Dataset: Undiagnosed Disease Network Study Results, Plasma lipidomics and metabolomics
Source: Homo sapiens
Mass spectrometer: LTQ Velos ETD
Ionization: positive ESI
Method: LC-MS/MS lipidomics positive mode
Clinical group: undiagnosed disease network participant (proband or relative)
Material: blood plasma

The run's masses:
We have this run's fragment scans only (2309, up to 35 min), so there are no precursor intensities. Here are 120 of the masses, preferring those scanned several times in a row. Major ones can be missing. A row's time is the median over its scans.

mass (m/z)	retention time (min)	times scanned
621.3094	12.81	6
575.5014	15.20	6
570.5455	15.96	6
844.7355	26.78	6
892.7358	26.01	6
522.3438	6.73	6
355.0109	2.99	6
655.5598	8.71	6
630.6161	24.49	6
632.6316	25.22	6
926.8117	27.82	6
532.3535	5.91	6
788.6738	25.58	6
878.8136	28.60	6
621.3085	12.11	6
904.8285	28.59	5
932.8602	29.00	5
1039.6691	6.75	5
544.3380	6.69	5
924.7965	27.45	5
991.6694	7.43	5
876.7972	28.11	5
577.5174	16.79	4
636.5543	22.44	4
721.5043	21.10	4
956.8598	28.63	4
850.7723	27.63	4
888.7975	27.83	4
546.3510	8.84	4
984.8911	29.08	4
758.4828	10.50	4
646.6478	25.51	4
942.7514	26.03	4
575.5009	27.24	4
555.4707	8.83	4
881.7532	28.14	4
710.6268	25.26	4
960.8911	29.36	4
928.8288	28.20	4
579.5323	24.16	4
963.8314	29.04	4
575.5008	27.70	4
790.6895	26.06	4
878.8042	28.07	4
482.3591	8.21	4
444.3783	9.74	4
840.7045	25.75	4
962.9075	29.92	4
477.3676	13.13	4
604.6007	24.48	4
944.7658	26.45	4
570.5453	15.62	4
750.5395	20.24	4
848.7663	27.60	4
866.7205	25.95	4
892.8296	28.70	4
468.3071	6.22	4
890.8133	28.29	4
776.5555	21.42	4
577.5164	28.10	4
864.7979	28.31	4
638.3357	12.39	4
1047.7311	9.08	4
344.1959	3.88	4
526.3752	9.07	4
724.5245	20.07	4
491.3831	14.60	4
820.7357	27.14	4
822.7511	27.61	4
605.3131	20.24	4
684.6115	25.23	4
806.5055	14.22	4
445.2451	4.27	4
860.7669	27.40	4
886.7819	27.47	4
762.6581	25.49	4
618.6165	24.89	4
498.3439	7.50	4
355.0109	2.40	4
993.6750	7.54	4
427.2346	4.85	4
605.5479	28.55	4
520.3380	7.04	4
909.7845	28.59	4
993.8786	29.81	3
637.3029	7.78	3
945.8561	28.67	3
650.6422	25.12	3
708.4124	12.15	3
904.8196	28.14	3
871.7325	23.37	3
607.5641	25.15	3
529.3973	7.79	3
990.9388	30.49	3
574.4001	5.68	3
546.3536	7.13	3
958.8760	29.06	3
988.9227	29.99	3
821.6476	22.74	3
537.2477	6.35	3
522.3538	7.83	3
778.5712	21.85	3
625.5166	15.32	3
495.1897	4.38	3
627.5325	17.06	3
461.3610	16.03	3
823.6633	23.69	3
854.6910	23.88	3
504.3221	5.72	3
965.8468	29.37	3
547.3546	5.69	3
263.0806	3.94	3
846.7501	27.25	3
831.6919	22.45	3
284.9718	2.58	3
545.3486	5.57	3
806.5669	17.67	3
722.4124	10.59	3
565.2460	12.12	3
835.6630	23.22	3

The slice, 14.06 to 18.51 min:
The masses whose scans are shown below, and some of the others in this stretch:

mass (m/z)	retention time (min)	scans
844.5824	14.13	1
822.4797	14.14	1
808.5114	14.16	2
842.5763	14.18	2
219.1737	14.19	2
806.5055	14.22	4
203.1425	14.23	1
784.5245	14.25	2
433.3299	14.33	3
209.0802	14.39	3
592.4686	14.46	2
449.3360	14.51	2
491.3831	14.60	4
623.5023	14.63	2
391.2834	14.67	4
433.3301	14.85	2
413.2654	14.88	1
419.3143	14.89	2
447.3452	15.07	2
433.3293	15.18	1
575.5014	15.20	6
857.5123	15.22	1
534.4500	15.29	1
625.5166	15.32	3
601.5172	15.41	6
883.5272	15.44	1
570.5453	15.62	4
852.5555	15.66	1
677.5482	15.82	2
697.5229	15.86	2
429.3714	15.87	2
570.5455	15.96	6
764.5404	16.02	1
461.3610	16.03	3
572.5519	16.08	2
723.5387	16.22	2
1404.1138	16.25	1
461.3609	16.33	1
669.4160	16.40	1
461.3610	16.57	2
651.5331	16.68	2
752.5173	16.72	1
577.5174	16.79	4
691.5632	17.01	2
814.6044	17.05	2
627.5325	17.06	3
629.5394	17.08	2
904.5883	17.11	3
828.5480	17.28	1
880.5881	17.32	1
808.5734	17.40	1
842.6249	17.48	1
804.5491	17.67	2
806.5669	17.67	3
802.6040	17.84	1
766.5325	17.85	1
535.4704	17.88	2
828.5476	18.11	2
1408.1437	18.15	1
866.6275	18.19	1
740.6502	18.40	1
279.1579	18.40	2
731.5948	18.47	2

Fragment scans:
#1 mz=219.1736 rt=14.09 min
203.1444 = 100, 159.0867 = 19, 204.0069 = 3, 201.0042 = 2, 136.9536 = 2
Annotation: Tentative composition C15H23O+. This scan alone may not settle the call.

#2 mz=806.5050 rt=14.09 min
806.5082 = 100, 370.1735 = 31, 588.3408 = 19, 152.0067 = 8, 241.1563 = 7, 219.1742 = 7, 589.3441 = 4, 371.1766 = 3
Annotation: Tentatively CC(C)Cc1cc(Cn2c(=O)n(Cc3cc(CC(C)C)c(O)c(C(C)(C)C)c3)c(=O)n(Cc3cc(CC(C)C)c(O)c(C(C)(C)C)c3)c2=O)cc(C(C)(C)C)c1O or a related isomer (C48H69N3O6, [M+Na]+). Estimated probability 0.51.
Fragment ions:
- 806.5082: C48H69N3NaO6+ precursor
- 370.1735: C18H25N3NaO4+
- 241.1563: C15H22NaO+
- 219.1742: C15H23O+
- 152.0067: C3H3N3NaO3+

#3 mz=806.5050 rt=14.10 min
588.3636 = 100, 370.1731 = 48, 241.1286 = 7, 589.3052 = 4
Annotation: C48H69N3NaO6+; most likely C48H69N3O6 as [M+Na]+. No structure assigned. This scan alone may not settle the call. Estimated probability 0.75.
Fragment ions:
- 588.3636: C35H51NNaO5+
- 370.1731: C18H25N3NaO4+

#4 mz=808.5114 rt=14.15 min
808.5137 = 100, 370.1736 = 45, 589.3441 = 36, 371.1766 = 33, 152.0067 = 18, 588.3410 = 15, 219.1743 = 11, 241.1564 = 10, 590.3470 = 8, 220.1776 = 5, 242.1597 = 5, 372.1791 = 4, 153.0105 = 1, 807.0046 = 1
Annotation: Tentative composition C48H69N3NaO6+. What was isolated is the M+2 isotope of that ion. Estimated probability 0.67.

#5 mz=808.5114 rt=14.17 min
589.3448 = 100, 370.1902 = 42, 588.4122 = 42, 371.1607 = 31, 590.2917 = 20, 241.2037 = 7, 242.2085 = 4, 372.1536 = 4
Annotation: Tentative composition C48H69N3NaO6+. What was isolated is the M+2 isotope of that ion. Estimated probability 0.72.

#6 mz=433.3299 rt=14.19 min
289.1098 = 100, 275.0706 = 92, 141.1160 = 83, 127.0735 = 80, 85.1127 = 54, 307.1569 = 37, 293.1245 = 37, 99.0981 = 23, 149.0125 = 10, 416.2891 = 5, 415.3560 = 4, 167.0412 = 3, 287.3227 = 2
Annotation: Tentative composition C27H45O4+. This scan alone may not settle the call. Much of the strong signal is not assigned to this ion.

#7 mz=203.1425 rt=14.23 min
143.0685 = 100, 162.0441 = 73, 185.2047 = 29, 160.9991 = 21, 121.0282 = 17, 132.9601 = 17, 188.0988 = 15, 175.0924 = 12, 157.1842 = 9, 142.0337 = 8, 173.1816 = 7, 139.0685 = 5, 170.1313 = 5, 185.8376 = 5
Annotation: Tentative composition C14H19O+. Possibly formed in the source. Much of the strong signal is not assigned to this ion.

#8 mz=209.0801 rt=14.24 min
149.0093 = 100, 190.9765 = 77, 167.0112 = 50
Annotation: Tentative composition C11H13O4+. Much of the strong signal is not assigned to this ion.

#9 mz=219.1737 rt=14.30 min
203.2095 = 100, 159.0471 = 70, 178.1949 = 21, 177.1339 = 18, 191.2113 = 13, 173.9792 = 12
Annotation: Composition C15H23O+; not identified further. This scan alone may not settle the call. Much of the strong signal is not assigned to this ion.

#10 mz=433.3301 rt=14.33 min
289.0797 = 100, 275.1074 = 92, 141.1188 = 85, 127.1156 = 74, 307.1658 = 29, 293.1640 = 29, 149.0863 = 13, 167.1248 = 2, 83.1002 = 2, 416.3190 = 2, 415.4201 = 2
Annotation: Tentative composition C27H45O4+. This scan alone may not settle the call. Much of the strong signal is not assigned to this ion.

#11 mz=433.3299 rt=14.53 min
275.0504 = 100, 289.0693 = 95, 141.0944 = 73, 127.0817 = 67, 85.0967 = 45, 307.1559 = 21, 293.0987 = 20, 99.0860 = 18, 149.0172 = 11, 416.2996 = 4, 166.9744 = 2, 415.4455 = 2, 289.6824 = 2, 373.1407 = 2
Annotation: Tentative composition C27H45O4+. This scan alone may not settle the call. Much of the strong signal is not assigned to this ion.

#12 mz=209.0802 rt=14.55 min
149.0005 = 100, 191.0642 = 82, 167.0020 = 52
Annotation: Tentative composition C11H13O4+. This scan alone may not settle the call. Much of the strong signal is not assigned to this ion.

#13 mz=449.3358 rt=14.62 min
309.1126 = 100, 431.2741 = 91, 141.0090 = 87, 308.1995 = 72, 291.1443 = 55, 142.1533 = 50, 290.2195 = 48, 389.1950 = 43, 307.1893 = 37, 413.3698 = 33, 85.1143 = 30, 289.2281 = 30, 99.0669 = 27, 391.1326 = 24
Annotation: Tentative composition C26H45N2O4+. This scan alone may not settle the call. Much of the strong signal is not assigned to this ion.

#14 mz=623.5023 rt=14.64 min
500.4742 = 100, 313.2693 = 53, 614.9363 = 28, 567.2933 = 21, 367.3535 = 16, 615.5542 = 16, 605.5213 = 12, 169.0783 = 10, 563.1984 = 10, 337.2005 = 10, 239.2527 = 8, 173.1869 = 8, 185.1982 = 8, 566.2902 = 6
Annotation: Composition C41H67O4+; not identified further. This scan alone may not settle the call. Much of the strong signal is not assigned to this ion.

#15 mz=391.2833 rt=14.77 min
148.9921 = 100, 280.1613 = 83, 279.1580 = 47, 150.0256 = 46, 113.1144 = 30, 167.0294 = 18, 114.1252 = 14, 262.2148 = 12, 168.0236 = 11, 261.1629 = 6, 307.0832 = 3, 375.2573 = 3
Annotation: Tentative composition C24H39O4+. Much of the strong signal is not assigned to this ion.

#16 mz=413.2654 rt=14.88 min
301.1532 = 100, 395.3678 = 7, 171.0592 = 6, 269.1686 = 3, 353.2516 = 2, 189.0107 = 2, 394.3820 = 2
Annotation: Tentative composition C24H38NaO4+. This ion alone may not settle the call.

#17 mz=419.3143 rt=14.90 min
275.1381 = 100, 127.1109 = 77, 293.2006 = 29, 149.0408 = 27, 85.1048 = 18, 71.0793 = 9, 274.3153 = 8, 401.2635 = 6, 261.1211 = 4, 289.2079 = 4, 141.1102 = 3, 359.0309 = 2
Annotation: Composition C26H43O4+; not identified further. This scan alone may not settle the call. Much of the strong signal is not assigned to this ion.

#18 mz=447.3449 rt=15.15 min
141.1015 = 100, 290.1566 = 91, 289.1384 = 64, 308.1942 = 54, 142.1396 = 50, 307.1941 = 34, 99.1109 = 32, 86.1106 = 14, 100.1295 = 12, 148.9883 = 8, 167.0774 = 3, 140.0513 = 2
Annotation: Tentative composition C28H47O4+. This scan alone may not settle the call. Much of the strong signal is not assigned to this ion.

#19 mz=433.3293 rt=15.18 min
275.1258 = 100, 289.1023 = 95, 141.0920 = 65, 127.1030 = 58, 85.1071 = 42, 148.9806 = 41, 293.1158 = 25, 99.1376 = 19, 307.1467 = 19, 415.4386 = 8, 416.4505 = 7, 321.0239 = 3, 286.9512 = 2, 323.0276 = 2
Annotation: Tentative composition C27H45O4+. This scan alone may not settle the call. Much of the strong signal is not assigned to this ion.

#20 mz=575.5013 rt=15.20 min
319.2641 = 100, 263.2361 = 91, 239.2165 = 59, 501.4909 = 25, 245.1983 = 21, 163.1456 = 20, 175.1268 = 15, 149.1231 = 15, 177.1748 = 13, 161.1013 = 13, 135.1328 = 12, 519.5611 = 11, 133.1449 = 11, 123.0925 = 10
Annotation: Tentative composition C37H67O4+.

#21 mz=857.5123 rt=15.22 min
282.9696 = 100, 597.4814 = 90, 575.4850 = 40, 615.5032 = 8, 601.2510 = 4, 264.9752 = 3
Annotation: C43H79NaO13P+; most likely C43H79O13P as [M+Na]+. No structure assigned. This scan alone may not settle the call. Estimated probability 0.91.
Fragment ions:
- 575.4850: C33H67O7+

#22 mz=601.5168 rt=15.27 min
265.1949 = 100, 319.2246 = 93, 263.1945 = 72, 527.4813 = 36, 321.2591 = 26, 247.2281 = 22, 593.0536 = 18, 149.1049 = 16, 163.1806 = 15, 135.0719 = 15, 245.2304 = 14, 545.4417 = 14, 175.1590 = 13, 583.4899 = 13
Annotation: Tentative composition C39H69O4+.

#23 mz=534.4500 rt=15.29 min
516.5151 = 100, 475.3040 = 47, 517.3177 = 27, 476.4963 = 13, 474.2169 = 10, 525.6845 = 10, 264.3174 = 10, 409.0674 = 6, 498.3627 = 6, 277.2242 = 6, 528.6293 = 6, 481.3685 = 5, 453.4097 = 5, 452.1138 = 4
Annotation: Tentative composition C33H60NO4+. This scan alone may not settle the call. Much of the strong signal is not assigned to this ion.

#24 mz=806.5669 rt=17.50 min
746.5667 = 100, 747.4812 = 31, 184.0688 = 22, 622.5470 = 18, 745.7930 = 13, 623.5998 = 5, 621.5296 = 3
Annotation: Composition C46H81NO8P+; not identified further.

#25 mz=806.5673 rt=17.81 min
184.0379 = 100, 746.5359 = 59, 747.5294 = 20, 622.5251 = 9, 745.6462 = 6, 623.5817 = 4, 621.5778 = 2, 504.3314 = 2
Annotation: Tentative composition C46H81NO8P+. This scan alone may not settle the call.

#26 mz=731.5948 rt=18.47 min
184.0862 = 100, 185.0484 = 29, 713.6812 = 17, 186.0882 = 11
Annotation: Tentatively the lipid SM 36:2;O2 (C41H81N2O6P, [M+H]+). What was isolated is the M+2 isotope of that ion. Estimated probability 0.59.

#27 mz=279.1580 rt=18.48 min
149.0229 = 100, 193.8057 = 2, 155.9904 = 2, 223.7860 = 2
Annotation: C16H23O4+; most likely C16H22O4 as [M+H]+. No structure assigned. Estimated probability 0.78. Likely class: Benzene and substituted derivatives.
Chance of each structure for C16H22O4 [M+H]+:
- Dibutyl phthalate, CCCCOC(=O)c1ccccc1C(=O)OCCCC: 0.27
- Diisobutyl phthalate, CC(C)COC(=O)c1ccccc1C(=O)OCC(C)C: 0.06
- Octyl hydrogen phthalate, CCCCCCCCOC(=O)c1ccccc1C(=O)O: 0.05
- none of these: 0.62
Fragment ions:
- 149.0229: C8H5O3+

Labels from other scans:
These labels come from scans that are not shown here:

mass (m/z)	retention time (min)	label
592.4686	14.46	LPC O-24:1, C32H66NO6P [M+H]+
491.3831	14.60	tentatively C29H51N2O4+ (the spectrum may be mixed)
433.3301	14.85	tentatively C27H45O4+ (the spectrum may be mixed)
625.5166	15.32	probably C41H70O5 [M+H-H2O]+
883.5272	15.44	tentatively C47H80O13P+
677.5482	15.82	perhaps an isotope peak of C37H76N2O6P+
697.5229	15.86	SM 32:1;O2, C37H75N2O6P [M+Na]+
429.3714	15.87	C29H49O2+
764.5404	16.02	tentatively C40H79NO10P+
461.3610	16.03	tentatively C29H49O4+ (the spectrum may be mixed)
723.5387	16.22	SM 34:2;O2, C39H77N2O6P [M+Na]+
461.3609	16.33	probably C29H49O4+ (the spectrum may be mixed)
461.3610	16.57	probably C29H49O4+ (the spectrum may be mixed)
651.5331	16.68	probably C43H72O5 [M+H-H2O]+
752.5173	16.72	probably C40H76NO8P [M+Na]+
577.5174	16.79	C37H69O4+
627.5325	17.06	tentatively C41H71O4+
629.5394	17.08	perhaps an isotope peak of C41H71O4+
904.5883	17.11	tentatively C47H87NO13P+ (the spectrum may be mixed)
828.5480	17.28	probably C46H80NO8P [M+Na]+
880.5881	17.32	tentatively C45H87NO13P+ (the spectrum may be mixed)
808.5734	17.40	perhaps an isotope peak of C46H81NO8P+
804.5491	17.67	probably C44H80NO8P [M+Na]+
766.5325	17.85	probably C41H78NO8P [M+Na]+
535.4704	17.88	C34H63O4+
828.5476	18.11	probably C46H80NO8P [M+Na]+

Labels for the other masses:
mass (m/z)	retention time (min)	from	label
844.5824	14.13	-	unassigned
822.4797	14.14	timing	probably [M+K]+ of the molecule that gives 806.5055 (C48H69N3O6), usually a lab contaminant
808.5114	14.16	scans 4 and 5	perhaps an isotope peak of C48H69N3NaO6+
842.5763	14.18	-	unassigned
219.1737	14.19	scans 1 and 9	tentatively C15H23O+
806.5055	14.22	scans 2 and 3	tentatively CC(C)Cc1cc(Cn2c(=O)n(Cc3cc(CC(C)C)c(O)c(C(C)(C)C)c3)c(=O)n(Cc3cc(CC(C)C)c(O)c(C(C)(C)C)c3)c2=O)cc(C(C)(C)C)c1O or an isomer, C48H69N3O6 [M+Na]+, usually a lab contaminant
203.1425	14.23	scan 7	tentatively C14H19O+ (the spectrum may be mixed)
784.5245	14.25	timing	probably [M+H]+ of the molecule that gives 806.5055 (C48H69N3O6), usually a lab contaminant
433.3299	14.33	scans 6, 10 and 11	tentatively C27H45O4+ (the spectrum may be mixed)
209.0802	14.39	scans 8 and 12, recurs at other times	tentatively C11H13O4+ (the spectrum may be mixed) (perhaps background, or a peak's tail)
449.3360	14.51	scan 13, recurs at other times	tentatively C26H45N2O4+ (the spectrum may be mixed) (perhaps background, or a peak's tail)
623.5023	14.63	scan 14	probably C41H67O4+ (the spectrum may be mixed)
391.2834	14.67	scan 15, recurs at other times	tentatively C24H39O4+ (the spectrum may be mixed) (perhaps background, or a peak's tail)
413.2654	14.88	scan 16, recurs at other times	tentatively C24H38NaO4+ (perhaps background, or a peak's tail)
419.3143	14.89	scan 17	probably C26H43O4+ (the spectrum may be mixed)
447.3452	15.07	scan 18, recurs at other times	tentatively C28H47O4+ (the spectrum may be mixed) (perhaps background, or a peak's tail)
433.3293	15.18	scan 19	tentatively C27H45O4+ (the spectrum may be mixed)
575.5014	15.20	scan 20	tentatively C37H67O4+
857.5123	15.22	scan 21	probably C43H79O13P [M+Na]+
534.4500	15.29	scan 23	tentatively C33H60NO4+ (the spectrum may be mixed)
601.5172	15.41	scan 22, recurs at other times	tentatively C39H69O4+ (perhaps background, or a peak's tail)
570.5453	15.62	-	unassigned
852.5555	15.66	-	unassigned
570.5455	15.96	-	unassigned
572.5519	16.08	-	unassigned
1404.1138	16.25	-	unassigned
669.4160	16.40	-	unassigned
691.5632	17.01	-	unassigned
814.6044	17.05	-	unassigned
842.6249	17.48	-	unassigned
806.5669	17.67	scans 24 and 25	probably C46H81NO8P+
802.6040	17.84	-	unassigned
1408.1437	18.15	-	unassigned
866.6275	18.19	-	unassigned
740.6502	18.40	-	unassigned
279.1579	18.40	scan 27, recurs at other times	probably C16H22O4 [M+H]+ (perhaps background, or a peak's tail)
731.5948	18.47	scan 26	perhaps an isotope peak of C41H82N2O6P+

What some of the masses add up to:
- At 14.22 min, 3 masses probably come from one molecule, tentatively CC(C)Cc1cc(Cn2c(=O)n(Cc3cc(CC(C)C)c(O)c(C(C)(C)C)c3)c(=O)n(Cc3cc(CC(C)C)c(O)c(C(C)(C)C)c3)c2=O)cc(C(C)(C)C)c1O or an isomer (C48H69N3O6), usually a lab contaminant: 806.5055 [M+Na]+, 784.5245 [M+H]+ and 822.4797 [M+K]+.